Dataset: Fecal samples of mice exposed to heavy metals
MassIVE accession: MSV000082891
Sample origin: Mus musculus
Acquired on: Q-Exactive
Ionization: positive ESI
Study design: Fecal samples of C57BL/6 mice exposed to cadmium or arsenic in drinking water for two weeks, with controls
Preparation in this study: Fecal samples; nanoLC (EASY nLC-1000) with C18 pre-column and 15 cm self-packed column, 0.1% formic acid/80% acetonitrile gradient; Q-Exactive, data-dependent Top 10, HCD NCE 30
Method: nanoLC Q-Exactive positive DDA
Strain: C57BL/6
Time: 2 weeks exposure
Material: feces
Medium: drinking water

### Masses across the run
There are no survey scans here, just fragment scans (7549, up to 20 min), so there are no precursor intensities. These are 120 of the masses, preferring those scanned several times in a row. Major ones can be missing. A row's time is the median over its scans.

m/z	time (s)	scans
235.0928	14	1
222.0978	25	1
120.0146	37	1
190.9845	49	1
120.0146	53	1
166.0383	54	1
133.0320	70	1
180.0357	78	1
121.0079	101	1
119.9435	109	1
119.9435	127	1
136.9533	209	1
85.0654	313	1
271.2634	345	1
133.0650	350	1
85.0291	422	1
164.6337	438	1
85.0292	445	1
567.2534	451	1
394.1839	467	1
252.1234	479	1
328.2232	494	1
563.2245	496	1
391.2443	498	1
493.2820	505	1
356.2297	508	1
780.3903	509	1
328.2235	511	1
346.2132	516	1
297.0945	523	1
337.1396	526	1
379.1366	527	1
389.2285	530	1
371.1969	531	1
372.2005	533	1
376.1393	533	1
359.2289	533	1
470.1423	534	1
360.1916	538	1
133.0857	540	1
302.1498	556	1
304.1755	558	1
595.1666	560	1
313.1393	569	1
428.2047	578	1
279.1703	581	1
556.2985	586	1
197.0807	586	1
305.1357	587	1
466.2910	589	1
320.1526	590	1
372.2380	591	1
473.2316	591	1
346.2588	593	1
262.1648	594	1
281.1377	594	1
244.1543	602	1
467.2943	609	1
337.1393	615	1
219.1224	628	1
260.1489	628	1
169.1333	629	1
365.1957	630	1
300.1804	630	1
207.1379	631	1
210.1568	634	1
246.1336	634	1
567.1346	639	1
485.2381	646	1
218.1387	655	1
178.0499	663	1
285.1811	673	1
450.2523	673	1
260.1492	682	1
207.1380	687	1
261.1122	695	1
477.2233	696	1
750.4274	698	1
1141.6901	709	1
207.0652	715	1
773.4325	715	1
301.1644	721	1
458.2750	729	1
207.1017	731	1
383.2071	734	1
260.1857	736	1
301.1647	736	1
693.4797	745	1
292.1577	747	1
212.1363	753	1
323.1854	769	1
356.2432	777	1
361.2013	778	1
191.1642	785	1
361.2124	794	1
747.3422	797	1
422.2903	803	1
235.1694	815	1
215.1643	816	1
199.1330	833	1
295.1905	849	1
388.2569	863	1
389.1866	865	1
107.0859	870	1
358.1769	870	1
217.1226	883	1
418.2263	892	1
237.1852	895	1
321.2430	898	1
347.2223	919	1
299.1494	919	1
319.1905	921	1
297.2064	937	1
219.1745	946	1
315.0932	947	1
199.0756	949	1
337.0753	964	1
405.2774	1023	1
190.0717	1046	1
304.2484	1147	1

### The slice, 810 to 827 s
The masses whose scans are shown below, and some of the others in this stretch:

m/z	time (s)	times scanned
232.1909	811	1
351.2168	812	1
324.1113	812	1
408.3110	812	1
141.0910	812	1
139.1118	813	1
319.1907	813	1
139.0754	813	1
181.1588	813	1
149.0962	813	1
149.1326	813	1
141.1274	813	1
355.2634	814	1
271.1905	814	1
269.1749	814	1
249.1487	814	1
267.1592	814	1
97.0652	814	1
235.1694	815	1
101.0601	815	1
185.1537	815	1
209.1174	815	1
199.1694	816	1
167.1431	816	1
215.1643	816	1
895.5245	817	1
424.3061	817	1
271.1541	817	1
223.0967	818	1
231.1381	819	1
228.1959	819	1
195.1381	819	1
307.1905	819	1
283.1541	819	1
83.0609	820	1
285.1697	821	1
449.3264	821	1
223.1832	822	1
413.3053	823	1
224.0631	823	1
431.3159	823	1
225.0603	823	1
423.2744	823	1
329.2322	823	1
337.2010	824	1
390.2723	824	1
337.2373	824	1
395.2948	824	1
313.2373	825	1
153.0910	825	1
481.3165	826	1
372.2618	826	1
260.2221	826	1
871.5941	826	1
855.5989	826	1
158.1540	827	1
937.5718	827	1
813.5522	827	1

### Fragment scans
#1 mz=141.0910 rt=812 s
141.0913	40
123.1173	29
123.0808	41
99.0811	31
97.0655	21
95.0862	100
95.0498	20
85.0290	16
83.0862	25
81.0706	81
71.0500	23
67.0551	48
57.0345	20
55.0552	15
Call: The ion is C8H13O2+.
Annotated peaks:
  141.0913 = precursor
  123.0808 = C8H11O+ (H2O lost)
  99.0811 = C6H11O+ (C2H2O lost)
  97.0655 = C6H9O+ (C2H4O lost)
  95.0862 = C7H11+ (CH2O2 lost)
  95.0498 = C6H7O+ (C2H6O lost)
  85.0290 = C4H5O2+ (C4H8 lost)
  83.0862 = C6H11+ (C2H2O2 lost)
  81.0706 = C6H9+ (C2H4O2 lost)
  71.0500 = C4H7O+ (C4H6O lost)
  67.0551 = C5H7+ (C3H6O2 lost)
  57.0345 = C3H5O+ (C5H8O lost)
  55.0552 = C4H7+ (C4H6O2 lost)

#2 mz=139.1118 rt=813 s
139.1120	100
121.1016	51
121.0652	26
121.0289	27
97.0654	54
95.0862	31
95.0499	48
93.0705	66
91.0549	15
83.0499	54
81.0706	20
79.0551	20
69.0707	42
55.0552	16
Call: The ion is C9H15O+. Possibly formed in the source.
Annotated peaks:
  139.1120 = precursor
  121.1016 = C9H13+ (H2O lost)
  97.0654 = C6H9O+ (C3H6 lost)
  95.0862 = C7H11+ (C2H4O lost)
  95.0499 = C6H7O+ (C3H8 lost)
  93.0705 = C7H9+ (C2H6O lost)
  91.0549 = C7H7+
  83.0499 = C5H7O+ (C4H8 lost)
  81.0706 = C6H9+ (C3H6O lost)
  79.0551 = C6H7+ (C3H8O lost)
  69.0707 = C5H9+ (C4H6O lost)
  55.0552 = C4H7+ (C5H8O lost)

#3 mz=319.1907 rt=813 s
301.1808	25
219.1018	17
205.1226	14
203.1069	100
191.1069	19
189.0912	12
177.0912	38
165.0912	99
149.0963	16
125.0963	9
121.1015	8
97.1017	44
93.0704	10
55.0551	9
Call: The ion is C19H27O4+.
Annotated peaks:
  301.1808 = C19H25O3+ (H2O lost)
  219.1018 = C13H15O3+
  205.1226 = C13H17O2+
  203.1069 = C13H15O2+
  191.1069 = C12H15O2+
  189.0912 = C12H13O2+
  177.0912 = C11H13O2+
  165.0912 = C10H13O2+
  149.0963 = C10H13O+
  125.0963 = C8H13O+
  121.1015 = C9H13+
  97.1017 = C7H13+
  93.0704 = C7H9+
  55.0551 = C4H7+

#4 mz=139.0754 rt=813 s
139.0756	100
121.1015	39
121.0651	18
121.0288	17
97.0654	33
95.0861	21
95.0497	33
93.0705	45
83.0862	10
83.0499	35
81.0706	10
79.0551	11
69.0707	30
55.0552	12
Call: Likely formula C8H10O2 ([M+H]+, ion C8H11O2+).
Annotated peaks:
  139.0756 = precursor
  121.0651 = C8H9O+ (H2O lost)
  97.0654 = C6H9O+ (C2H2O lost)
  95.0861 = C7H11+ (CO2 lost)
  95.0497 = C6H7O+ (C2H4O lost)
  93.0705 = C7H9+ (CH2O2 lost)
  83.0862 = C6H11+ (C2O2 lost)
  83.0499 = C5H7O+ (C3H4O lost)
  81.0706 = C6H9+ (C2H2O2 lost)
  79.0551 = C6H7+ (C2H4O2 lost)
  69.0707 = C5H9+ (C3H2O2 lost)
  55.0552 = C4H7+ (C4H4O2 lost)

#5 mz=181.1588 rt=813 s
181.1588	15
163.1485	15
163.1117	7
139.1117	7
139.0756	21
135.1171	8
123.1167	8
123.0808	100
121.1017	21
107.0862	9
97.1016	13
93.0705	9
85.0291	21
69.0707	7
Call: The ion is C12H21O+.
Annotated peaks:
  181.1588 = precursor
  163.1485 = C12H19+ (H2O lost)
  139.1117 = C9H15O+ (C3H6 lost)
  135.1171 = C10H15+ (C2H6O lost)
  123.1167 = C9H15+ (C3H6O lost)
  123.0808 = C8H11O+ (C4H10 lost)
  121.1017 = C9H13+ (C3H8O lost)
  107.0862 = C8H11+ (C4H10O lost)
  97.1016 = C7H13+ (C5H8O lost)
  93.0705 = C7H9+ (C5H12O lost)
  69.0707 = C5H9+

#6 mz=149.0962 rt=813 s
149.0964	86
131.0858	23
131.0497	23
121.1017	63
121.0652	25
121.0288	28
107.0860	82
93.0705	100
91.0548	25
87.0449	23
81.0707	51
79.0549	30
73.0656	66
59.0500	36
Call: The ion is C10H13O+.
Annotated peaks:
  149.0964 = precursor
  131.0858 = C10H11+ (H2O lost)
  121.1017 = C9H13+ (CO lost)
  121.0652 = C8H9O+ (C2H4 lost)
  107.0860 = C8H11+ (C2H2O lost)
  93.0705 = C7H9+ (C3H4O lost)
  91.0548 = C7H7+ (C3H6O lost)
  81.0707 = C6H9+ (C4H4O lost)
  79.0549 = C6H7+ (C4H6O lost)
  73.0656 = C4H9O+ (C6H4 lost)
  59.0500 = C3H7O+ (C7H6 lost)

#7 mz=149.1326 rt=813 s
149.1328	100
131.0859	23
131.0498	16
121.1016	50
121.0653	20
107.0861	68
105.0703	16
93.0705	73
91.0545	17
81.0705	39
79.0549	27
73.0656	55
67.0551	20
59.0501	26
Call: The ion is C11H17+.
Annotated peaks:
  149.1328 = precursor
  121.1016 = C9H13+ (C2H4 lost)
  107.0861 = C8H11+ (C3H6 lost)
  105.0703 = C8H9+ (C3H8 lost)
  93.0705 = C7H9+ (C4H8 lost)
  91.0545 = C7H7+ (C4H10 lost)
  81.0705 = C6H9+ (C5H8 lost)
  79.0549 = C6H7+ (C5H10 lost)
  67.0551 = C5H7+ (C6H10 lost)

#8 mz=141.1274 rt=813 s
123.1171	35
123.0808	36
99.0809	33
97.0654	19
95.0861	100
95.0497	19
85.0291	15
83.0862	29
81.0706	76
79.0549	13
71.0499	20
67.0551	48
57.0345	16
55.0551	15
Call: Likely formula C9H16O ([M+H]+, ion C9H17O+).
Annotated peaks:
  123.1171 = C9H15+ (H2O lost)
  99.0809 = C6H11O+ (C3H6 lost)
  97.0654 = C6H9O+ (C3H8 lost)
  95.0861 = C7H11+ (C2H6O lost)
  83.0862 = C6H11+ (C3H6O lost)
  81.0706 = C6H9+ (C3H8O lost)
  79.0549 = C6H7+
  71.0499 = C4H7O+ (C5H10 lost)
  67.0551 = C5H7+ (C4H10O lost)
  57.0345 = C3H5O+ (C6H12 lost)
  55.0551 = C4H7+ (C5H10O lost)

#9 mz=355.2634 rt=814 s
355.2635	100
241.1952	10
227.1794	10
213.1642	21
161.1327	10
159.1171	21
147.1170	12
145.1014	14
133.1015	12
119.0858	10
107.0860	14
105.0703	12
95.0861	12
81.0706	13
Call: The ion is C24H35O2+. Possibly formed in the source.
Annotated peaks:
  355.2635 = precursor
  241.1952 = C18H25+
  227.1794 = C17H23+
  213.1642 = C16H21+
  161.1327 = C12H17+
  159.1171 = C12H15+
  147.1170 = C11H15+
  145.1014 = C11H13+
  133.1015 = C10H13+
  119.0858 = C9H11+
  107.0860 = C8H11+
  105.0703 = C8H9+
  95.0861 = C7H11+
  81.0706 = C6H9+

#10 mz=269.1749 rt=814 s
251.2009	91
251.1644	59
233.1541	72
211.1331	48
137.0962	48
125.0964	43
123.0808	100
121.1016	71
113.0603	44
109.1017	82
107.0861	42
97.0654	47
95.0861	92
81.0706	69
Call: The ion is C15H25O4+.
Annotated peaks:
  251.1644 = C15H23O3+ (H2O lost)
  233.1541 = C15H21O2+ (2 H2O lost)
  211.1331 = C12H19O3+ (C3H6O lost)
  137.0962 = C9H13O+
  125.0964 = C8H13O+
  123.0808 = C8H11O+
  121.1016 = C9H13+
  113.0603 = C6H9O2+
  109.1017 = C8H13+
  107.0861 = C8H11+
  97.0654 = C6H9O+
  95.0861 = C7H11+
  81.0706 = C6H9+

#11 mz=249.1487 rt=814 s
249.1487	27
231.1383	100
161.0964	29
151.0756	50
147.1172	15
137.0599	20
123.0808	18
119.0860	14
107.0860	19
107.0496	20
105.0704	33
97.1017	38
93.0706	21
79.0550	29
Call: The ion is C15H21O3+.
Annotated peaks:
  249.1487 = precursor
  231.1383 = C15H19O2+ (H2O lost)
  161.0964 = C11H13O+ (C4H8O2 lost)
  151.0756 = C9H11O2+ (C6H10O lost)
  147.1172 = C11H15+
  137.0599 = C8H9O2+
  123.0808 = C8H11O+
  119.0860 = C9H11+
  107.0860 = C8H11+
  107.0496 = C7H7O+
  105.0704 = C8H9+
  97.1017 = C7H13+
  93.0706 = C7H9+
  79.0550 = C6H7+

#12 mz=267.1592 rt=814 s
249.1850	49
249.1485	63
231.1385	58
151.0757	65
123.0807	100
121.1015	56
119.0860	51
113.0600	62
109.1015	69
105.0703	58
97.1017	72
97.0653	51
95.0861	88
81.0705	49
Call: The ion is C15H23O4+.
Annotated peaks:
  249.1485 = C15H21O3+ (H2O lost)
  231.1385 = C15H19O2+ (2 H2O lost)
  151.0757 = C9H11O2+
  123.0807 = C8H11O+
  121.1015 = C9H13+
  119.0860 = C9H11+
  113.0600 = C6H9O2+
  109.1015 = C8H13+
  105.0703 = C8H9+
  97.1017 = C7H13+
  97.0653 = C6H9O+
  95.0861 = C7H11+
  81.0705 = C6H9+

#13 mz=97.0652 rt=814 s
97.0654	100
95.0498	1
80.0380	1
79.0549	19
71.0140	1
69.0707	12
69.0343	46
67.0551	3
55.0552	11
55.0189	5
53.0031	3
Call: The ion is C6H9O+.
Annotated peaks:
  97.0654 = precursor
  79.0549 = C6H7+ (H2O lost)
  69.0707 = C5H9+ (CO lost)
  69.0343 = C4H5O+ (C2H4 lost)
  67.0551 = C5H7+ (CH2O lost)
  55.0552 = C4H7+ (C2H2O lost)
  55.0189 = C3H3O+ (C3H6 lost)
  53.0031 = C3HO+ (C3H8 lost)

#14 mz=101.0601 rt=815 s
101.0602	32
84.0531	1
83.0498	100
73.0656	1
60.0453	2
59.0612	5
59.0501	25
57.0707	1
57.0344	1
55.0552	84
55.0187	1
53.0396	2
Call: The ion is C5H9O2+. Class: Lactones. Possibly formed in the source.
Annotated peaks:
  101.0602 = precursor
  83.0498 = C5H7O+ (H2O lost)
  59.0501 = C3H7O+ (C2H2O lost)
  55.0552 = C4H7+ (CH2O2 lost)

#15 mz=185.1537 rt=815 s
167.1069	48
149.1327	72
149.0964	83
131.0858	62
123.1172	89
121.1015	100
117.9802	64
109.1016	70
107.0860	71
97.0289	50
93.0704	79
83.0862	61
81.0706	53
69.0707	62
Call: [M+H]+ of C11H20O2; a weak lead is delta-Undecalactone, CCCCCCC1CCCC(=O)O1 or something close to it.
Possible structures for C11H20O2 [M+H]+ (probability):
  delta-Undecalactone, CCCCCCC1CCCC(=O)O1, p=0.25
  CCCCCCC1(C)CCC(=O)O1, p=0.04
  not listed, p=0.71
Annotated peaks:
  149.1327 = C11H17+ (2 H2O lost)
  123.1172 = C9H15+ (C2H6O2 lost)
  121.1015 = C9H13+
  109.1016 = C8H13+ (C3H8O2 lost)
  107.0860 = C8H11+
  93.0704 = C7H9+
  83.0862 = C6H11+
  81.0706 = C6H9+
  69.0707 = C5H9+

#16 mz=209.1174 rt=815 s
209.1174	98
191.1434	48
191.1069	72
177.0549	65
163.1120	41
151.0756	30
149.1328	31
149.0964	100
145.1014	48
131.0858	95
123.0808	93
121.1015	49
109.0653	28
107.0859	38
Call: The ion is C12H17O3+.
Annotated peaks:
  209.1174 = precursor
  191.1069 = C12H15O2+ (H2O lost)
  163.1120 = C11H15O+ (CH2O2 lost)
  151.0756 = C9H11O2+ (C3H6O lost)
  149.0964 = C10H13O+ (C2H4O2 lost)
  145.1014 = C11H13+ (CH2O2 + H2O lost)
  131.0858 = C10H11+ (C2H6O3 lost)
  123.0808 = C8H11O+ (C4H6O2 lost)
  121.1015 = C9H13+ (C3H4O3 lost)
  109.0653 = C7H9O+
  107.0859 = C8H11+

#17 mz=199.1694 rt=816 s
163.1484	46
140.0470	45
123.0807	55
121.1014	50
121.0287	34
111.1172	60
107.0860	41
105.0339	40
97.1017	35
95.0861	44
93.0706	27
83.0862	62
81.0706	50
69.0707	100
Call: Likely formula C12H22O2 ([M+H]+, ion C12H23O2+).
Annotated peaks:
  163.1484 = C12H19+ (2 H2O lost)
  121.1014 = C9H13+
  111.1172 = C8H15+ (C4H8O2 lost)
  107.0860 = C8H11+
  97.1017 = C7H13+
  95.0861 = C7H11+
  93.0706 = C7H9+
  83.0862 = C6H11+
  81.0706 = C6H9+
  69.0707 = C5H9+

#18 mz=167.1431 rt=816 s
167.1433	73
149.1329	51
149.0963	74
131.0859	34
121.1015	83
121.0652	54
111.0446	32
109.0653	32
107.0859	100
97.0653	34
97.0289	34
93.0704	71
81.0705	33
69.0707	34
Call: The ion is C11H19O+.
Annotated peaks:
  167.1433 = precursor
  149.1329 = C11H17+ (H2O lost)
  121.1015 = C9H13+ (C2H6O lost)
  109.0653 = C7H9O+ (C4H10 lost)
  107.0859 = C8H11+ (C3H8O lost)
  97.0653 = C6H9O+ (C5H10 lost)
  93.0704 = C7H9+ (C4H10O lost)
  81.0705 = C6H9+ (C5H10O lost)
  69.0707 = C5H9+ (C6H10O lost)

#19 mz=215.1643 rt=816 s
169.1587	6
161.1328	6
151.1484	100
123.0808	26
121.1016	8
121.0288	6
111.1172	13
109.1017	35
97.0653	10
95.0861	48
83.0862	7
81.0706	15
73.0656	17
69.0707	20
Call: Likely formula C12H22O3 ([M+H]+, ion C12H23O3+).
Annotated peaks:
  169.1587 = C11H21O+ (CH2O2 lost)
  161.1328 = C12H17+ (3 H2O lost)
  151.1484 = C11H19+ (CH2O2 + H2O lost)
  121.1016 = C9H13+
  111.1172 = C8H15+
  109.1017 = C8H13+
  97.0653 = C6H9O+
  95.0861 = C7H11+
  83.0862 = C6H11+
  81.0706 = C6H9+
  73.0656 = C4H9O+
  69.0707 = C5H9+

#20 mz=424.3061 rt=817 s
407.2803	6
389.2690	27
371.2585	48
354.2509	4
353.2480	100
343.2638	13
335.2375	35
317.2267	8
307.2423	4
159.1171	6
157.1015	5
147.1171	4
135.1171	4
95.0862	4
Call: [M+NH4]+ of C24H38O5; probably CC(CCC(=O)O)C1CCC2C3C(=O)C(O)C4CC(O)CCC4(C)C3CCC12C or a near isomer.
Possible structures for C24H38O5 [M+NH4]+ (probability):
  CC(CCC(=O)O)C1CCC2C3C(=O)C(O)C4CC(O)CCC4(C)C3CCC12C, p=0.14
  not listed, p=0.86
Annotated peaks:
  407.2803 = C24H39O5+ (NH3 lost)
  389.2690 = C24H37O4+ (H2O + NH3 lost)
  371.2585 = C24H35O3+ (2 H2O + NH3 lost)
  353.2480 = C24H33O2+
  343.2638 = C23H35O2+
  335.2375 = C24H31O+
  307.2423 = C23H31+
  159.1171 = C12H15+
  157.1015 = C12H13+
  135.1171 = C10H15+
  95.0862 = C7H11+

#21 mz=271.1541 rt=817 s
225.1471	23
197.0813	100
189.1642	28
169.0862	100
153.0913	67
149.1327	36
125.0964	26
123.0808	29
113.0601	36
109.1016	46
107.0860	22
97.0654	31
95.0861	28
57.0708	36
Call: The ion is C14H23O5+.
Annotated peaks:
  197.0813 = C10H13O4+ (C4H10O lost)
  169.0862 = C9H13O3+
  153.0913 = C9H13O2+
  149.1327 = C11H17+
  125.0964 = C8H13O+
  123.0808 = C8H11O+
  113.0601 = C6H9O2+
  109.1016 = C8H13+
  107.0860 = C8H11+
  97.0654 = C6H9O+
  95.0861 = C7H11+
  57.0708 = C4H9+

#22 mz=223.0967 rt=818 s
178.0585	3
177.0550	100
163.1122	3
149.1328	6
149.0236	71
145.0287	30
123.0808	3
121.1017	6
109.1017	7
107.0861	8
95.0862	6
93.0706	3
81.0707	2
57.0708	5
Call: [M+H]+ of C12H14O4; probably Diethyl phthalate, CCOC(=O)c1ccccc1C(=O)OCC or a near isomer.
Possible structures for C12H14O4 [M+H]+ (probability):
  Diethyl phthalate, CCOC(=O)c1ccccc1C(=O)OCC, p=0.40
  not listed, p=0.60
Annotated peaks:
  177.0550 = C10H9O3+ (C2H6O lost)
  149.0236 = C8H5O3+ (C4H10O lost)
  145.0287 = C9H5O2+
  121.1017 = C9H13+
  109.1017 = C8H13+
  107.0861 = C8H11+
  95.0862 = C7H11+
  57.0708 = C4H9+

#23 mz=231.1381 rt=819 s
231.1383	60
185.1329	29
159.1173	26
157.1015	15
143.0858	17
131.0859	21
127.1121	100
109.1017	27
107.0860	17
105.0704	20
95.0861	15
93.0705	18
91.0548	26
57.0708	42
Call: The ion is C15H19O2+.
Annotated peaks:
  231.1383 = precursor
  185.1329 = C14H17+ (CH2O2 lost)
  159.1173 = C12H15+ (C3H4O2 lost)
  157.1015 = C12H13+ (C3H6O2 lost)
  143.0858 = C11H11+ (C4H8O2 lost)
  131.0859 = C10H11+
  127.1121 = C8H15O+
  109.1017 = C8H13+
  107.0860 = C8H11+
  105.0704 = C8H9+
  95.0861 = C7H11+
  93.0705 = C7H9+
  91.0548 = C7H7+
  57.0708 = C4H9+

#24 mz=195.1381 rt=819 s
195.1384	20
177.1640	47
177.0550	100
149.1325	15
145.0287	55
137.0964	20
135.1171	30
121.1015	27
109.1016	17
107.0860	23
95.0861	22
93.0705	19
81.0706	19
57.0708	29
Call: The ion is C12H19O2+. Possibly formed in the source.
Annotated peaks:
  195.1384 = precursor
  149.1325 = C11H17+ (CH2O2 lost)
  137.0964 = C9H13O+ (C3H6O lost)
  135.1171 = C10H15+ (C2H4O2 lost)
  121.1015 = C9H13+ (C3H6O2 lost)
  109.1016 = C8H13+ (C4H6O2 lost)
  107.0860 = C8H11+ (C4H8O2 lost)
  95.0861 = C7H11+
  93.0705 = C7H9+
  81.0706 = C6H9+
  57.0708 = C4H9+

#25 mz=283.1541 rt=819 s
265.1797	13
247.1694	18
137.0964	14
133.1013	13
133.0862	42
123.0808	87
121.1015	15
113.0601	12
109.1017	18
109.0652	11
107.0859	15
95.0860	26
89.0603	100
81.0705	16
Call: The ion is C15H23O5+.
Annotated peaks:
  137.0964 = C9H13O+
  133.1013 = C10H13+
  133.0862 = C6H13O3+
  123.0808 = C8H11O+
  121.1015 = C9H13+
  113.0601 = C6H9O2+
  109.1017 = C8H13+
  109.0652 = C7H9O+
  107.0859 = C8H11+
  95.0860 = C7H11+
  89.0603 = C4H9O2+
  81.0705 = C6H9+

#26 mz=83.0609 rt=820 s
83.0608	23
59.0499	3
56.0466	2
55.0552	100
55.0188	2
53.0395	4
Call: Likely formula C4H6N2 ([M+H]+, ion C4H7N2+).

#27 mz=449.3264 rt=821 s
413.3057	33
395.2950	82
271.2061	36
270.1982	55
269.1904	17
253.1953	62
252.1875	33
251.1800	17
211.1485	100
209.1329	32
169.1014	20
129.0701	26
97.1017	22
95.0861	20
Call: The ion is C27H45O5+. Class: Steroids and steroid derivatives.
Possible structures (probability):
  CC(CCCC(C)C1C(O)CC2C3C(O)CC4CC(O)CCC4(C)C3CC(O)C21C)C(=O)O as [M+H-H2O]+, p=0.15
  7beta,12alpha-Dihydroxy-3-oxo-5beta-cholestan-26-oic acid, CC(CCCC(C)C1CCC2C3C(O)CC4CC(=O)CCC4(C)C3CC(O)C12C)C(=O)O as [M+H]+, p=0.07
  not listed, p=0.78
Annotated peaks:
  413.3057 = C27H41O3+ (2 H2O lost)
  395.2950 = C27H39O2+ (3 H2O lost)
  271.2061 = C19H27O+
  270.1982 = C19H26O+•
  211.1485 = C16H19+
  209.1329 = C16H17+
  169.1014 = C13H13+
  129.0701 = C10H9+
  97.1017 = C7H13+
  95.0861 = C7H11+

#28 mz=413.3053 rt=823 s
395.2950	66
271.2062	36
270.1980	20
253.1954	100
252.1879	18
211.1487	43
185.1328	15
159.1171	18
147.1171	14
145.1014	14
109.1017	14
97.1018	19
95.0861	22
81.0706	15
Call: The ion is C27H41O3+. Class: Steroids and steroid derivatives. Possibly formed in the source.
Annotated peaks:
  395.2950 = C27H39O2+ (H2O lost)
  271.2062 = C19H27O+
  270.1980 = C19H26O+•
  253.1954 = C19H25+
  252.1879 = C19H24+•
  211.1487 = C16H19+
  185.1328 = C14H17+
  159.1171 = C12H15+
  147.1171 = C11H15+
  145.1014 = C11H13+
  109.1017 = C8H13+
  97.1018 = C7H13+
  95.0861 = C7H11+
  81.0706 = C6H9+

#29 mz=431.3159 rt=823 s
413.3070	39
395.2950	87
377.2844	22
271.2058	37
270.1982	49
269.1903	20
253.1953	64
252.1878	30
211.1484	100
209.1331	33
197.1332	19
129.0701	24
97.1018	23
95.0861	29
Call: The ion is C27H43O4+.
Annotated peaks:
  413.3070 = C27H41O3+ (H2O lost)
  395.2950 = C27H39O2+ (2 H2O lost)
  377.2844 = C27H37O+ (3 H2O lost)
  271.2058 = C19H27O+
  270.1982 = C19H26O+•
  269.1903 = C19H25O+
  253.1953 = C19H25+
  252.1878 = C19H24+•
  211.1484 = C16H19+
  209.1331 = C16H17+
  197.1332 = C15H17+
  129.0701 = C10H9+
  97.1018 = C7H13+
  95.0861 = C7H11+

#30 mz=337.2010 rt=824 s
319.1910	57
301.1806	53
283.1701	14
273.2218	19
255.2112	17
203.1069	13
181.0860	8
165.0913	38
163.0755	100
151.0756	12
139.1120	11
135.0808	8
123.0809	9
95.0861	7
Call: The ion is C19H29O5+.
Annotated peaks:
  319.1910 = C19H27O4+ (H2O lost)
  301.1806 = C19H25O3+ (2 H2O lost)
  283.1701 = C19H23O2+ (3 H2O lost)
  203.1069 = C13H15O2+
  181.0860 = C10H13O3+
  165.0913 = C10H13O2+
  163.0755 = C10H11O2+
  151.0756 = C9H11O2+
  139.1120 = C9H15O+
  135.0808 = C9H11O+
  123.0809 = C8H11O+
  95.0861 = C7H11+

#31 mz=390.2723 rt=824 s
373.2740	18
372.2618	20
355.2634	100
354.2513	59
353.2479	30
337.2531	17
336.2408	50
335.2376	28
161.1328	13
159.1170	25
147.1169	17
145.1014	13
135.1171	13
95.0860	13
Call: The ion is C24H37O4+. The selected precursor is its M+1 isotope peak.

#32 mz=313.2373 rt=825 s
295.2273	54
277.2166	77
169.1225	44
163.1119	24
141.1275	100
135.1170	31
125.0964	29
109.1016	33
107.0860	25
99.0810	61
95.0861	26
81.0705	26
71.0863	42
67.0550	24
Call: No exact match. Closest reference: FA 18:2;O3 ([M+H-H2O]+ 311.2217), shifted by +2.0157 (+H2). Ion formula C18H33O4+. Treat the relationship as a lead only.
Annotated peaks:
  295.2273 = C18H31O3+ (H2O lost)
  277.2166 = C18H29O2+ (2 H2O lost)
  163.1119 = C11H15O+
  135.1170 = C10H15+
  125.0964 = C8H13O+
  109.1016 = C8H13+
  107.0860 = C8H11+
  99.0810 = C6H11O+
  95.0861 = C7H11+
  81.0705 = C6H9+
  71.0863 = C5H11+
  67.0550 = C5H7+

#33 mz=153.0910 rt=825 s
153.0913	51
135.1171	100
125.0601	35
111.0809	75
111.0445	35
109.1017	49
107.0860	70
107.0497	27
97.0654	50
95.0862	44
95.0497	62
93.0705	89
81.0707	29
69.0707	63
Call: The ion is C9H13O2+.
Annotated peaks:
  153.0913 = precursor
  125.0601 = C7H9O2+ (C2H4 lost)
  111.0809 = C7H11O+ (C2H2O lost)
  111.0445 = C6H7O2+ (C3H6 lost)
  109.1017 = C8H13+ (CO2 lost)
  107.0860 = C8H11+ (CH2O2 lost)
  107.0497 = C7H7O+ (C2H6O lost)
  97.0654 = C6H9O+ (C3H4O lost)
  95.0862 = C7H11+ (C2H2O2 lost)
  95.0497 = C6H7O+ (C3H6O lost)
  93.0705 = C7H9+ (C2H4O2 lost)
  81.0707 = C6H9+ (C3H4O2 lost)
  69.0707 = C5H9+ (C4H4O2 lost)

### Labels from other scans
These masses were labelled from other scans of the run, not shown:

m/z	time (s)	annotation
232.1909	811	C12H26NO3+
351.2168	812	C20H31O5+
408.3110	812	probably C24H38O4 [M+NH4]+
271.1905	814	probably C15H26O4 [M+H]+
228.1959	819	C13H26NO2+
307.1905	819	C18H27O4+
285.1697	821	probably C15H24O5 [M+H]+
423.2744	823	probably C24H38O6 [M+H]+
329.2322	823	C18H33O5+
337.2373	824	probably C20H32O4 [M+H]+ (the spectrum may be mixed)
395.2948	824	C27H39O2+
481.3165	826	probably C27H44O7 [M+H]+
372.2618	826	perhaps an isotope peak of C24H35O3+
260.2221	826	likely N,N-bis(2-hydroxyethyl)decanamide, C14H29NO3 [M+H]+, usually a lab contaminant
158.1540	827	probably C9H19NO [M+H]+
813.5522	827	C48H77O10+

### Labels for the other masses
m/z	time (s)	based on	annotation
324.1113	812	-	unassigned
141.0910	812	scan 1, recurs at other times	C8H13O2+ (perhaps background, or a peak's tail)
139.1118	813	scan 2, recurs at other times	C9H15O+ (perhaps background, or a peak's tail)
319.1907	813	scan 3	C19H27O4+
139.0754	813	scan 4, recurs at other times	probably C8H10O2 [M+H]+ (perhaps background, or a peak's tail)
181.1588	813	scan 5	C12H21O+
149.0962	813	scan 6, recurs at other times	C10H13O+ (perhaps background, or a peak's tail)
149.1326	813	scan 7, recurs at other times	C11H17+ (perhaps background, or a peak's tail)
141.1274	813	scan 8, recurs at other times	probably C9H16O [M+H]+ (perhaps background, or a peak's tail)
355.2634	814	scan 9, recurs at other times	C24H35O2+ (perhaps background, or a peak's tail)
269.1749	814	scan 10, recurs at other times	C15H25O4+ (perhaps background, or a peak's tail)
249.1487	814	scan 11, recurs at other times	C15H21O3+ (perhaps background, or a peak's tail)
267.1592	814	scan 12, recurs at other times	C15H23O4+ (perhaps background, or a peak's tail)
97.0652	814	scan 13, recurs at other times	C6H9O+ (perhaps background, or a peak's tail)
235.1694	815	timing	probably [M+H-2H2O]+ of the molecule that gives 271.1905 (C15H26O4)
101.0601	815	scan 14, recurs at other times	C5H9O2+ (perhaps background, or a peak's tail)
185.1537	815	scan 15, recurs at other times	tentatively delta-Undecalactone or an isomer, C11H20O2 [M+H]+ (perhaps background, or a peak's tail)
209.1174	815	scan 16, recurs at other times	C12H17O3+ (perhaps background, or a peak's tail)
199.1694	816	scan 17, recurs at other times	probably C12H22O2 [M+H]+ (perhaps background, or a peak's tail)
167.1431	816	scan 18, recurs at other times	C11H19O+ (perhaps background, or a peak's tail)
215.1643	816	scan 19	probably C12H22O3 [M+H]+
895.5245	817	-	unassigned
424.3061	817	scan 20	likely CC(CCC(=O)O)C1CCC2C3C(=O)C(O)C4CC(O)CCC4(C)C3CCC12C or an isomer, C24H38O5 [M+NH4]+
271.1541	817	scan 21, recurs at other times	C14H23O5+ (perhaps background, or a peak's tail)
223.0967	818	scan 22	likely Diethyl phthalate or an isomer, C12H14O4 [M+H]+, usually a lab contaminant
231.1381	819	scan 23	C15H19O2+
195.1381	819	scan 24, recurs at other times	C12H19O2+ (perhaps background, or a peak's tail)
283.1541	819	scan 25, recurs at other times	C15H23O5+ (perhaps background, or a peak's tail)
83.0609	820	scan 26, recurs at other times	probably C4H6N2 [M+H]+ (perhaps background, or a peak's tail)
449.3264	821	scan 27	C27H45O5+
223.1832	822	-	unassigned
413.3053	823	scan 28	C27H41O3+
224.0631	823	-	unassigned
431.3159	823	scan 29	C27H43O4+
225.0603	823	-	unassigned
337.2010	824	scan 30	C19H29O5+
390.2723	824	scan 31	perhaps an isotope peak of C24H37O4+
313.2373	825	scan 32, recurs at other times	C18H33O4+ (perhaps background, or a peak's tail)
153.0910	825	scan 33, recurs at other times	C9H13O2+ (perhaps background, or a peak's tail)
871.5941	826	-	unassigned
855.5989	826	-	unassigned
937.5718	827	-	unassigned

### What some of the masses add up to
- At 814 s, 2 masses probably come from one molecule, C15H26O4: 271.1905 [M+H]+ and 235.1694 [M+H-2H2O]+.